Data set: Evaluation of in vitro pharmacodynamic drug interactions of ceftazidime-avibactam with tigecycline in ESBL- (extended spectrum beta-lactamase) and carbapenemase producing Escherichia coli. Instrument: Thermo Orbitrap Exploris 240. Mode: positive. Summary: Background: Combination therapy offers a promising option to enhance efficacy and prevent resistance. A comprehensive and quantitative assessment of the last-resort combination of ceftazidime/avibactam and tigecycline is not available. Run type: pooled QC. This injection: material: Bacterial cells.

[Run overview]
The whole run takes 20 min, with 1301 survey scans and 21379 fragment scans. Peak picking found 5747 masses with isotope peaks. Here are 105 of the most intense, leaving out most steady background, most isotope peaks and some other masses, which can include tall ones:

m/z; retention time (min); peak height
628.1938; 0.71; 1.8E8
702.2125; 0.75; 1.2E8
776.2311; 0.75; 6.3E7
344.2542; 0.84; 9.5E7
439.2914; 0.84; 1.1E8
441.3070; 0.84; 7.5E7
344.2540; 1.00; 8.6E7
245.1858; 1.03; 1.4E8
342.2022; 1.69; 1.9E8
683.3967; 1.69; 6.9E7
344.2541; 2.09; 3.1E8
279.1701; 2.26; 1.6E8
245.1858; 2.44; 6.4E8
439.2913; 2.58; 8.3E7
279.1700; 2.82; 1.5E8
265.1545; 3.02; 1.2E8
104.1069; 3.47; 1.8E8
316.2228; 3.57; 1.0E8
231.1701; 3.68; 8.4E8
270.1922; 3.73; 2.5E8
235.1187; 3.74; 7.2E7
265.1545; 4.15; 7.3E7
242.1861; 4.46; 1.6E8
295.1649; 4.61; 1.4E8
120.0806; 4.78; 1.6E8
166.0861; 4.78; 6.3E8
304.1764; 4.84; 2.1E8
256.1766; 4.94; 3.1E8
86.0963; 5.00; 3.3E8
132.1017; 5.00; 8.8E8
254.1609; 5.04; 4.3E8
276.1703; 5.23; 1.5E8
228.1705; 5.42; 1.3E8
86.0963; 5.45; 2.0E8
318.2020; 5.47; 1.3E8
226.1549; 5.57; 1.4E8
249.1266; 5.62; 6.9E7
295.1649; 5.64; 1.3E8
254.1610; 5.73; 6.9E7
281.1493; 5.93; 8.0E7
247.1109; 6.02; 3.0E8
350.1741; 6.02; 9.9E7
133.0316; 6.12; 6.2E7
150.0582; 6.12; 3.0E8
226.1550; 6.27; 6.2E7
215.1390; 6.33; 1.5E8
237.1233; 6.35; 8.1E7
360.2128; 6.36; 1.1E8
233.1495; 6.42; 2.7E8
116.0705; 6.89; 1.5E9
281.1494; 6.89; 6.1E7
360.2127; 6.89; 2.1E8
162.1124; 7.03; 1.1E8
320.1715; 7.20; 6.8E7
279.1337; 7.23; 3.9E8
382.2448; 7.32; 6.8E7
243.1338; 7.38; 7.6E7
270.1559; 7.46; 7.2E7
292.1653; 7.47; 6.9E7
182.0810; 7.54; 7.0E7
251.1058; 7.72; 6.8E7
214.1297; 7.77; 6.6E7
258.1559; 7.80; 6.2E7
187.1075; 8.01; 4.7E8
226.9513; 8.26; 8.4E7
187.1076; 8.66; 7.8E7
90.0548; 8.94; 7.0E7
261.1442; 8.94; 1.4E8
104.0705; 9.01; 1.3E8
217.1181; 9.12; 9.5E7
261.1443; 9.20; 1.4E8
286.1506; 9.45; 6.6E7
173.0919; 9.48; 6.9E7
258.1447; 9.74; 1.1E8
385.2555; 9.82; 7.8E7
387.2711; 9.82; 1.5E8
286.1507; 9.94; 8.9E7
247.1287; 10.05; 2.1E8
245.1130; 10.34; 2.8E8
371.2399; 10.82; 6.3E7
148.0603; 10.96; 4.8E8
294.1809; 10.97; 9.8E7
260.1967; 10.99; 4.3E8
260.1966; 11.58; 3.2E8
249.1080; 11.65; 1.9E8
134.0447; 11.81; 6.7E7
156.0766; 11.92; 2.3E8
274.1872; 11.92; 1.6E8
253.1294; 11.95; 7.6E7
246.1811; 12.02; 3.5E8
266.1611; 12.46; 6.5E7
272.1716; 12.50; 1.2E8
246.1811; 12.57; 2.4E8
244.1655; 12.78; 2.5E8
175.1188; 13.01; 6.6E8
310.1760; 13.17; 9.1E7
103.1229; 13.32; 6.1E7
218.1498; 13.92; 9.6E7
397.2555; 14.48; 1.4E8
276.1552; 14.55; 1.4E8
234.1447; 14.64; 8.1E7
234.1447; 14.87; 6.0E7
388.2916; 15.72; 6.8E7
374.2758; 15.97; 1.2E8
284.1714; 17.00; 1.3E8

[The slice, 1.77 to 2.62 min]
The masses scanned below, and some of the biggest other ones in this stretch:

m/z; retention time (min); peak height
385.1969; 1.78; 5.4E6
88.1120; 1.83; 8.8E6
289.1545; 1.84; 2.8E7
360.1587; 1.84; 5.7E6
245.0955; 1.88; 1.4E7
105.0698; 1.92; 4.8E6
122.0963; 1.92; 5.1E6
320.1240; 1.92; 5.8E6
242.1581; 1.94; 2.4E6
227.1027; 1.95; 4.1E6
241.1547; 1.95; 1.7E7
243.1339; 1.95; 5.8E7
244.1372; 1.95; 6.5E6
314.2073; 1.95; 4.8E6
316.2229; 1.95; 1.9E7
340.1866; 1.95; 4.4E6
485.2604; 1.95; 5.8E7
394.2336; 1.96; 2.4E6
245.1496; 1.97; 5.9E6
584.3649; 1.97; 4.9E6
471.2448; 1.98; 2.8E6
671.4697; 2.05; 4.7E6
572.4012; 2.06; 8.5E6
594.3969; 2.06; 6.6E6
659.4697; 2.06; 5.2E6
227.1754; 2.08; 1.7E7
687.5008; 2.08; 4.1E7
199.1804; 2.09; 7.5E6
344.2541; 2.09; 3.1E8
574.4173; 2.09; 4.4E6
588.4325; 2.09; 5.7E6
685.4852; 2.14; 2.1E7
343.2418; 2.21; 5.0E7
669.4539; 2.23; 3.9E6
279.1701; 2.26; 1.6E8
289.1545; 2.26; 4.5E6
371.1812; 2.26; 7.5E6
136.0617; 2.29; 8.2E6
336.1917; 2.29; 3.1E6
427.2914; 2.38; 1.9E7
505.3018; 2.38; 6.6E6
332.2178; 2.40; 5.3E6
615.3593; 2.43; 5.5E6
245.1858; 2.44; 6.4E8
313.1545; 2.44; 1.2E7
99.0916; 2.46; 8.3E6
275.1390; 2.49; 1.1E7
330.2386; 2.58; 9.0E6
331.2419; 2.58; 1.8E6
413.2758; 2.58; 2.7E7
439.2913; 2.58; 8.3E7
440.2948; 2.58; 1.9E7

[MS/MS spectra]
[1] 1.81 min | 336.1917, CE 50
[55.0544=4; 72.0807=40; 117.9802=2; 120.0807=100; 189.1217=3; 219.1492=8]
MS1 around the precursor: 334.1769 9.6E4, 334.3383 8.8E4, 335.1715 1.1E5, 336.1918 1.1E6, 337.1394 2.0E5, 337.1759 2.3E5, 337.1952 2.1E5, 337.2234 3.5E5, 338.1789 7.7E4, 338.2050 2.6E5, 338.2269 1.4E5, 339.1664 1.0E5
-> Ion C17H26N3O4+, likely [M+H]+ of C17H25N3O4; structure open.
Peak assignments:
219.1492 C13H19N2O+
120.0807 C8H10N+
72.0807 C4H10N+

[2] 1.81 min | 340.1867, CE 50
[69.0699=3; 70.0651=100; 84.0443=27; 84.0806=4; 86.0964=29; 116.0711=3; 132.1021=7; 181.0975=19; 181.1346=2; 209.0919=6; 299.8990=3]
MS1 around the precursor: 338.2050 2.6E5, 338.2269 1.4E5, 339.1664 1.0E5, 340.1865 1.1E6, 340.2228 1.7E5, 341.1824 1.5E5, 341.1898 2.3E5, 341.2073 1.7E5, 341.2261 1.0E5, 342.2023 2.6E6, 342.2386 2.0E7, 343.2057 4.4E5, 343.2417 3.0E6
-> [M+H]+ of C16H25N3O5; a weak lead is CCC(C)C(NC(=O)C1CCC(=O)N1)C(=O)N1CCCC1C(=O)O or something close to it.
Chance of each structure for C16H25N3O5 [M+H]+:
CCC(C)C(NC(=O)C1CCC(=O)N1)C(=O)N1CCCC1C(=O)O, p=0.06
CC(C)CC(NC(=O)C1CCCN1C(=O)C1CCC(=O)N1)C(=O)O (in silico), p=0.03
CCC(C)C(NC(=O)C1CCCN1C(=O)C1CCC(=O)N1)C(=O)O (in silico), p=0.03
other, p=0.88
Peak assignments:
209.0919 C10H13N2O3+
181.0975 C9H13N2O2+
132.1021 C6H14NO2+
86.0964 C5H12N+
84.0443 C4H6NO+
70.0651 C4H8N+

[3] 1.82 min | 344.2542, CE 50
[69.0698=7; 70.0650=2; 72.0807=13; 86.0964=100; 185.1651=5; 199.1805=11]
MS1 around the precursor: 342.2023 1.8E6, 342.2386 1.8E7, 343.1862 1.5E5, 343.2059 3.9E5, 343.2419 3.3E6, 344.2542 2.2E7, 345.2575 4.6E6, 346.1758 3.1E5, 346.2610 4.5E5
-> Ion C17H34N3O4+, likely [M+H]+ of C17H33N3O4; structure open.
Chance of each structure for C17H33N3O4 [M+H]+:
Ile-Ile-Val, CCC(C)C(N)C(=O)NC(C(=O)NC(C(=O)O)C(C)C)C(C)CC, p=0.18
Leu-Ile-Val, CCC(C)C(NC(=O)C(N)CC(C)C)C(=O)NC(C(=O)O)C(C)C, p=0.07
Ile-Leu-Val, CCC(C)C(N)C(=O)NC(CC(C)C)C(=O)NC(C(=O)O)C(C)C, p=0.07
Leu-Leu-Val, CC(C)CC(N)C(=O)NC(CC(C)C)C(=O)NC(C(=O)O)C(C)C, p=0.05
other, p=0.63
Peak assignments:
199.1805 C11H23N2O+
185.1651 C10H21N2O+
86.0964 C5H12N+
72.0807 C4H10N+
69.0698 C5H9+

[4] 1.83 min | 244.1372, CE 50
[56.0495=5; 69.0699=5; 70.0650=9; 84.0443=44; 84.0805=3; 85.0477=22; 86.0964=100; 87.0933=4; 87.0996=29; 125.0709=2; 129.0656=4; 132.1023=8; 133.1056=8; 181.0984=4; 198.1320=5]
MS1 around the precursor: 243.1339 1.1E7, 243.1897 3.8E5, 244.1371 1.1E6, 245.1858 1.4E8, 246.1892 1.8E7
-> The ion is C11H19N2O4+. What was isolated is the M+1 isotope of that ion.

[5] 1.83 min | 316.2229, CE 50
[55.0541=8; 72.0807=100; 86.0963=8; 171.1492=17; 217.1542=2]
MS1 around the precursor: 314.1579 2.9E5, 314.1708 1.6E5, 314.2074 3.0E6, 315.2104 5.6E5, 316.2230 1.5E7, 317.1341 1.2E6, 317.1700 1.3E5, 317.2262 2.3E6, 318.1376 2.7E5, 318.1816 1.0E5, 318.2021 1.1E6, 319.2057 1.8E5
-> Likely CC(C)C(N)C(=O)NC(C(=O)NC(C(=O)O)C(C)C)C(C)C or a close isomer (C15H29N3O4, [M+H]+). Likely class: Polypeptides.
Peak assignments:
171.1492 C9H19N2O+
86.0963 C5H12N+
72.0807 C4H10N+
55.0541 C4H7+

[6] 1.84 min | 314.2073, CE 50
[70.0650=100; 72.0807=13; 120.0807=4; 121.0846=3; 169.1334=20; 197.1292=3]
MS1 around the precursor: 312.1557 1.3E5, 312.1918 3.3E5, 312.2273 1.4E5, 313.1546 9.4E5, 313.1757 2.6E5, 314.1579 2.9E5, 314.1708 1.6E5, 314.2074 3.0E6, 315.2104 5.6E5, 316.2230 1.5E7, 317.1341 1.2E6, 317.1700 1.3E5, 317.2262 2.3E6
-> [M+H]+ of C15H27N3O4; a weak lead is Pro-Val-Val, CC(C)C(NC(=O)C(NC(=O)C1CCCN1)C(C)C)C(=O)O or something close to it.
Peak assignments:
169.1334 C9H17N2O+
120.0807 C8H10N+
72.0807 C4H10N+
70.0650 C4H8N+

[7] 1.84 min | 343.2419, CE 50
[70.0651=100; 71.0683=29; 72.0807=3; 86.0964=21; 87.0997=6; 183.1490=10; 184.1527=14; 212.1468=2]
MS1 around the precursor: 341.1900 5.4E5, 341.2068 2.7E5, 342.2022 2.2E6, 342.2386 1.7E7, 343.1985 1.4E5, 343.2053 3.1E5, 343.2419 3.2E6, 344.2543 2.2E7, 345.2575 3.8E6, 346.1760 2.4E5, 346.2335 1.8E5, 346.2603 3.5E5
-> [M+H]+ of C17H31N3O4; a weak lead is diprotin A, CCC(C)C(N)C(=O)N1CCCC1C(=O)NC(C(=O)O)C(C)CC or something close to it. Likely class: Carboxylic acids and derivatives. What was isolated is the M+1 isotope of that ion.

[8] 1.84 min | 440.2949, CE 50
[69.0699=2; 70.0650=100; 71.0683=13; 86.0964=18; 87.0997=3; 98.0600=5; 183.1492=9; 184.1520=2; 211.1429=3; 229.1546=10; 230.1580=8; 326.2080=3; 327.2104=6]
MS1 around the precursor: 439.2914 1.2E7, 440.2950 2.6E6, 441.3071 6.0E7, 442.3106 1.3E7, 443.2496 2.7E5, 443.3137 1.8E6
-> Ion C22H39N4O5+, likely [M+H]+ of C22H38N4O5; structure open. Likely class: Polypeptides. What was isolated is the M+1 isotope of that ion.

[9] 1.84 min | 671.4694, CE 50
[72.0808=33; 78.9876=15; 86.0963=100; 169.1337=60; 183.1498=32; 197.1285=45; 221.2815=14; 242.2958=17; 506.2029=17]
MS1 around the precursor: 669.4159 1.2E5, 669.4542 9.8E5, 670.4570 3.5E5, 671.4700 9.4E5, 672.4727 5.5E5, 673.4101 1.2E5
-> Fragments with one fitting formula: 169.1337 C9H17N2O+, 86.0963 C5H12N+, 72.0808 C4H10N+. Candidate ion formulas, none certain: C33H63N6O8+, score 0.22. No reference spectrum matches.

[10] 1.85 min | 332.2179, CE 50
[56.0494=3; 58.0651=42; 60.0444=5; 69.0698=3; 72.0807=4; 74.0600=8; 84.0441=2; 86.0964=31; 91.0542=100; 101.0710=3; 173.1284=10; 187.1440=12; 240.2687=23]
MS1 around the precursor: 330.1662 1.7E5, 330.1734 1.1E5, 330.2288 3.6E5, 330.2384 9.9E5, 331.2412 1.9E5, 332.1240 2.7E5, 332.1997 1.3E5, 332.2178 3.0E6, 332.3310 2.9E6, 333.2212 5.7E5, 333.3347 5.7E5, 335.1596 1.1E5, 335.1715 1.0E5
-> Ion C15H30N3O5+, likely [M+H]+ of C15H29N3O5; structure open. A better scan would help confirm this. The spectrum may be mixed.
Chance of each structure for C15H29N3O5 [M+H]+:
Ile-Thr-Val, CCC(C)C(N)C(=O)NC(C(=O)NC(C(=O)O)C(C)C)C(C)O, p=0.45
Leu-Thr-Val, CC(C)CC(N)C(=O)NC(C(=O)NC(C(=O)O)C(C)C)C(C)O, p=0.07
other, p=0.48
Peak assignments:
187.1440 C9H19N2O2+
173.1284 C8H17N2O2+
91.0542 C7H7+
86.0964 C5H12N+
74.0600 C3H8NO+
60.0444 C2H6NO+
58.0651 C3H8N+

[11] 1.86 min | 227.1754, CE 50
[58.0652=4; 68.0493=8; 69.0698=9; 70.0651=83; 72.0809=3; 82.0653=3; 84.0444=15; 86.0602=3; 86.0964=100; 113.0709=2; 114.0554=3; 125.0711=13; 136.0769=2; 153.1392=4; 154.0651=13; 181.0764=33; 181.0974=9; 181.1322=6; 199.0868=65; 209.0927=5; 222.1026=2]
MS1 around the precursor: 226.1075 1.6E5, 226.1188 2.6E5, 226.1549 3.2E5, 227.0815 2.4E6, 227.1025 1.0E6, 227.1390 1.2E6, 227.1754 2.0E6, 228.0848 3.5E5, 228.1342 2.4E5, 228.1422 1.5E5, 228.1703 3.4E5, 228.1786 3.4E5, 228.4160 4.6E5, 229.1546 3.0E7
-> Ion C12H23N2O2+, likely [M+H]+ of C12H22N2O2; structure open. A better scan would help confirm this. The spectrum may be mixed.
Peak assignments:
125.0711 C6H9N2O+
86.0964 C5H12N+
84.0444 C4H6NO+
70.0651 C4H8N+
69.0698 C5H9+
68.0493 C4H6N+
58.0652 C3H8N+

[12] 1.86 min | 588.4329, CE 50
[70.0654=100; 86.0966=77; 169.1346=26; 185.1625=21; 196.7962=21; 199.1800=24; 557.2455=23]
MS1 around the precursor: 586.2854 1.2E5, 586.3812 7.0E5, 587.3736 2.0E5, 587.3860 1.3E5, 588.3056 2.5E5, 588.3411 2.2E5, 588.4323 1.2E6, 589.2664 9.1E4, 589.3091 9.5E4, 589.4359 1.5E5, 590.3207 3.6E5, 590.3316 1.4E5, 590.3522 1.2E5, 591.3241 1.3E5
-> Fragments with one fitting formula: 86.0966 C5H12N+, 70.0654 C4H8N+. No formula scored well. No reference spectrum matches.

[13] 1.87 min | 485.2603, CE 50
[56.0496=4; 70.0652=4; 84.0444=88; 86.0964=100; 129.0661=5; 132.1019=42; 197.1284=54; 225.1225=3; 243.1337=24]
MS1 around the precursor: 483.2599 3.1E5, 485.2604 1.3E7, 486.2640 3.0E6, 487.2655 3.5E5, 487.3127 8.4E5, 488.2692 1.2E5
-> Best ion formula, uncertain: C22H37N4O8+. Likely class: Carboxylic acids and derivatives.
Peak assignments:
243.1337 C11H19N2O4+
197.1284 C10H17N2O2+
132.1019 C6H14NO2+
129.0661 C5H9N2O2+
86.0964 C5H12N+
84.0444 C4H6NO+
70.0652 C4H8N+
56.0496 C3H6N+

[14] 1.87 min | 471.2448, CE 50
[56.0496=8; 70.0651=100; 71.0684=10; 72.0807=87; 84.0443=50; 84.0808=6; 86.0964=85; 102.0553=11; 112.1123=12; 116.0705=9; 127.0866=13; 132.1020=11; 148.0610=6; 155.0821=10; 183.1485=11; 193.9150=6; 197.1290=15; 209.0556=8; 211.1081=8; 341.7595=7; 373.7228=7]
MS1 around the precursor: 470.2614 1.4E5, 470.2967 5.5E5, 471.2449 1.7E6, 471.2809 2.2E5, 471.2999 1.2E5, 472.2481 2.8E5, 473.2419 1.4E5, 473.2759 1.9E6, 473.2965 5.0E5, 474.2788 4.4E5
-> Ion C21H35N4O8+, likely [M+H]+ of C21H34N4O8; structure open.
Chance of each structure for C21H34N4O8 [M+H]+:
CCC(C)C(NC(=O)C1CCC(=O)N1)C(=O)NC(C(=O)NC(CCC(=O)O)C(=O)O)C(C)C (in silico), p=0.15
CC(C)CC(NC(=O)C1CCC(=O)N1)C(=O)NC(C(=O)NC(CCC(=O)O)C(=O)O)C(C)C (in silico), p=0.03
other, p=0.82
Peak assignments:
211.1081 C10H15N2O3+
209.0556 C9H9N2O4+
197.1290 C10H17N2O2+
183.1485 C10H19N2O+
155.0821 C7H11N2O2+
148.0610 C5H10NO4+
132.1020 C6H14NO2+
127.0866 C6H11N2O+
116.0705 C5H10NO2+
112.1123 C7H14N+
102.0553 C4H8NO2+
86.0964 C5H12N+
84.0808 C5H10N+
84.0443 C4H6NO+
72.0807 C4H10N+
70.0651 C4H8N+
56.0496 C3H6N+

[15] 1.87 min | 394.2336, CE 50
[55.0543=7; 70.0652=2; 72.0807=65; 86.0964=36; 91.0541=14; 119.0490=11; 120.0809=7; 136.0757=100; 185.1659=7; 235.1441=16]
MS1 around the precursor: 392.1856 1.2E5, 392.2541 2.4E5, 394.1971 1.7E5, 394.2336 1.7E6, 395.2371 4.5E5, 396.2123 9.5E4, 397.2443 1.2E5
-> [M+H]+ of C20H31N3O5; a weak lead is Tyr-Val-Leu, CC(C)CC(NC(=O)C(NC(=O)C(N)Cc1ccc(O)cc1)C(C)C)C(=O)O or something close to it.
Chance of each structure for C20H31N3O5 [M+H]+:
Tyr-Val-Leu, CC(C)CC(NC(=O)C(NC(=O)C(N)Cc1ccc(O)cc1)C(C)C)C(=O)O, p=0.25
Tyr-Val-Ile, CCC(C)C(NC(=O)C(NC(=O)C(N)Cc1ccc(O)cc1)C(C)C)C(=O)O, p=0.07
other, p=0.68
Peak assignments:
235.1441 C13H19N2O2+
136.0757 C8H10NO+
120.0809 C8H10N+
119.0490 C8H7O+
91.0541 C7H7+
86.0964 C5H12N+
72.0807 C4H10N+
55.0543 C4H7+

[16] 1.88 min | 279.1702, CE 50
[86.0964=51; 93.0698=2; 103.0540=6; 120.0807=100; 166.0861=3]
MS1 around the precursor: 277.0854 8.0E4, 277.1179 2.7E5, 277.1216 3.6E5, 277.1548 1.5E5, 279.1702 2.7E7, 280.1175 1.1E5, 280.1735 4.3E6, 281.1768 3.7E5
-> [M+H]+ of C15H22N2O3; a weak lead is H-Phe-Leu-OH, CC(C)CC(NC(=O)C(N)Cc1ccccc1)C(=O)O or something close to it. Likely class: Carboxylic acids and derivatives.
Peak assignments:
120.0807 C8H10N+
103.0540 C8H7+
86.0964 C5H12N+

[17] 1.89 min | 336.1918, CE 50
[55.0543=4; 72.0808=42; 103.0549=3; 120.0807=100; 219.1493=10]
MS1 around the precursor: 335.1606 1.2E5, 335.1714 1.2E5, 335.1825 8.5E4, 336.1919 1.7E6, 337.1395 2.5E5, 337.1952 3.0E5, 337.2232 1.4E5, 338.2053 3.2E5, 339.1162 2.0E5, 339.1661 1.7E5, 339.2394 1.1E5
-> Ion C17H26N3O4+, likely [M+H]+ of C17H25N3O4; structure open.
Peak assignments:
219.1493 C13H19N2O+
120.0807 C8H10N+
72.0808 C4H10N+
55.0543 C4H7+

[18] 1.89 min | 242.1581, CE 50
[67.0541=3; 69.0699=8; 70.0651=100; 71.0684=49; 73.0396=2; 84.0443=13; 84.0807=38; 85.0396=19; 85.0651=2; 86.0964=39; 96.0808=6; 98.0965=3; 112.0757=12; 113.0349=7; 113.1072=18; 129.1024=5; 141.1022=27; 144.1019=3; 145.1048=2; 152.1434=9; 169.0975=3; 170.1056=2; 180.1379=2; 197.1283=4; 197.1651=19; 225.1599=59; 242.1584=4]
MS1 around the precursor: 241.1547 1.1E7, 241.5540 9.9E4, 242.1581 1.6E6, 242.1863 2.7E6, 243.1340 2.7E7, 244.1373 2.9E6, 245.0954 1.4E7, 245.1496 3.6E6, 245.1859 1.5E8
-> Best ion formula, uncertain: C12H21N2O3+. What was isolated is the M+1 isotope of that ion. The spectrum may be mixed.

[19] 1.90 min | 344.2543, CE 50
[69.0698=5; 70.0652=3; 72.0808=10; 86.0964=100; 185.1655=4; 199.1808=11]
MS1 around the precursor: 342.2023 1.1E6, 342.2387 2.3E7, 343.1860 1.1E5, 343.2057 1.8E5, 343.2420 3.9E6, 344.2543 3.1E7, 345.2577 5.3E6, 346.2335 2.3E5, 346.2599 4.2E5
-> Ion C17H34N3O4+, likely [M+H]+ of C17H33N3O4; structure open.
Chance of each structure for C17H33N3O4 [M+H]+:
Ile-Ile-Val, CCC(C)C(N)C(=O)NC(C(=O)NC(C(=O)O)C(C)C)C(C)CC, p=0.18
Leu-Ile-Val, CCC(C)C(NC(=O)C(N)CC(C)C)C(=O)NC(C(=O)O)C(C)C, p=0.07
Ile-Leu-Val, CCC(C)C(N)C(=O)NC(CC(C)C)C(=O)NC(C(=O)O)C(C)C, p=0.07
Leu-Leu-Val, CC(C)CC(N)C(=O)NC(CC(C)C)C(=O)NC(C(=O)O)C(C)C, p=0.05
other, p=0.63
Peak assignments:
199.1808 C11H23N2O+
185.1655 C10H21N2O+
86.0964 C5H12N+
72.0808 C4H10N+
69.0698 C5H9+

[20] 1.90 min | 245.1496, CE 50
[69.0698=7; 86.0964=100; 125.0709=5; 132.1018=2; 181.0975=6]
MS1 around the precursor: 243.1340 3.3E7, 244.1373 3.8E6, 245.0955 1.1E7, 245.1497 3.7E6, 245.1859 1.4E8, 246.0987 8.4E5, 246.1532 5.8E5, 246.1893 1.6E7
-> Ion C11H21N2O4+, likely [M+H]+ of C11H20N2O4; structure open. Likely class: Carboxylic acids and derivatives. The spectrum may be mixed.
Peak assignments:
181.0975 C9H13N2O2+
125.0709 C6H9N2O+
86.0964 C5H12N+
69.0698 C5H9+

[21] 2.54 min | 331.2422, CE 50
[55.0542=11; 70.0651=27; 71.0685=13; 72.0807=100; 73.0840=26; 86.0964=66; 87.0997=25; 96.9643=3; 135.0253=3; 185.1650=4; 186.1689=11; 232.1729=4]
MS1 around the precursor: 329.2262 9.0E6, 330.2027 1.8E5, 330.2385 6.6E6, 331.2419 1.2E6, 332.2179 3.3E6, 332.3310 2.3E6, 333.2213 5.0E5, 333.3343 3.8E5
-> Fragments with one fitting formula: 86.0964 C5H12N+, 72.0807 C4H10N+, 70.0651 C4H8N+, 55.0542 C4H7+. No formula scored well. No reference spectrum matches.

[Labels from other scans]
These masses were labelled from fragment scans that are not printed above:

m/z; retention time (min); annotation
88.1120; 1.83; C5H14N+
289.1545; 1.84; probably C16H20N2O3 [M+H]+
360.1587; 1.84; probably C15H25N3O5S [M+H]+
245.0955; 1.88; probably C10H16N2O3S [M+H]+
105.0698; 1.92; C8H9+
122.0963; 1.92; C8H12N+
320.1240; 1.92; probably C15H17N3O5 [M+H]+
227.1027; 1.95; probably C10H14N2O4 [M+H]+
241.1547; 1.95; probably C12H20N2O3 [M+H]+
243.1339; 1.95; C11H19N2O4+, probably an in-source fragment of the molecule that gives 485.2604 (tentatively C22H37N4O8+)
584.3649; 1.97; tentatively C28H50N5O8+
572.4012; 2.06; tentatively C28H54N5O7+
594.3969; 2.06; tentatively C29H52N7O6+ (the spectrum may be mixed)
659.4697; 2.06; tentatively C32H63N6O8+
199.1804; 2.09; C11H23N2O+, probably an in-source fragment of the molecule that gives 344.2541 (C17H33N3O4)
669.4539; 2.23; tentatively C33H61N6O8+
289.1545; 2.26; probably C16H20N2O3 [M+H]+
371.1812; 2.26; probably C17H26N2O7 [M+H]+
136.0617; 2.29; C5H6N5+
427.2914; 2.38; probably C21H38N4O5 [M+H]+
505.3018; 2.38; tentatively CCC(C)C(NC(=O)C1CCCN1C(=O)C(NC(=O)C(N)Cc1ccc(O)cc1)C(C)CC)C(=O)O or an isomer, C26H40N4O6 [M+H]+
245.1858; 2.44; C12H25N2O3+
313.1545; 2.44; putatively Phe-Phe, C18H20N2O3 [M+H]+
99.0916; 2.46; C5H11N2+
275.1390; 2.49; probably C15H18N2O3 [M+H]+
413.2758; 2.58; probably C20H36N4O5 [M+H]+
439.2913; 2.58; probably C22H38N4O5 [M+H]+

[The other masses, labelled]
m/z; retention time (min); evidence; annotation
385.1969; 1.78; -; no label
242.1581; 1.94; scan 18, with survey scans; probably an isotope peak of 241.1547
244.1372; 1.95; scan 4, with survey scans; probably an isotope peak of 243.1339
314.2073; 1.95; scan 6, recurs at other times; tentatively Pro-Val-Val or an isomer, C15H27N3O4 [M+H]+ (perhaps background, or a peak's tail)
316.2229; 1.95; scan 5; likely CC(C)C(N)C(=O)NC(C(=O)NC(C(=O)O)C(C)C)C(C)C or an isomer, C15H29N3O4 [M+H]+
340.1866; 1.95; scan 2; tentatively CCC(C)C(NC(=O)C1CCC(=O)N1)C(=O)N1CCCC1C(=O)O or an isomer, C16H25N3O5 [M+H]+
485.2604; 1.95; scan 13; tentatively C22H37N4O8+
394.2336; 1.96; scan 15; tentatively Tyr-Val-Leu or an isomer, C20H31N3O5 [M+H]+
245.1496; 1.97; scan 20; probably C11H20N2O4 [M+H]+ (the spectrum may be mixed)
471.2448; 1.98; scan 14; probably C21H34N4O8 [M+H]+
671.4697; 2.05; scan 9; no label
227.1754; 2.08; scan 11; probably C12H22N2O2 [M+H]+ (the spectrum may be mixed)
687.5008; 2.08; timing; probably [2M+H]+ of the molecule that gives 344.2541 (C17H33N3O4)
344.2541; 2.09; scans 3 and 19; probably C17H33N3O4 [M+H]+
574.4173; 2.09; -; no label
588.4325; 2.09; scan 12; no label
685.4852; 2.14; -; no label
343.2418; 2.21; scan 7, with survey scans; probably an isotope peak of 342.2385
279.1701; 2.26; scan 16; tentatively H-Phe-Leu-OH or an isomer, C15H22N2O3 [M+H]+
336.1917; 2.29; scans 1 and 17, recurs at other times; probably C17H25N3O4 [M+H]+ (perhaps background, or a peak's tail)
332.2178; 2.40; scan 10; probably C15H29N3O5 [M+H]+ (the spectrum may be mixed)
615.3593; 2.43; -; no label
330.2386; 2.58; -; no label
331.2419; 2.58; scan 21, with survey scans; probably an isotope peak of 330.2386
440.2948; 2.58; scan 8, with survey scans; probably an isotope peak of 439.2913

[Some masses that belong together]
- At 2.09 min, 3 masses probably come from one molecule, C17H33N3O4: 344.2541 [M+H]+, 687.5008 [2M+H]+ and 199.1804 fragment.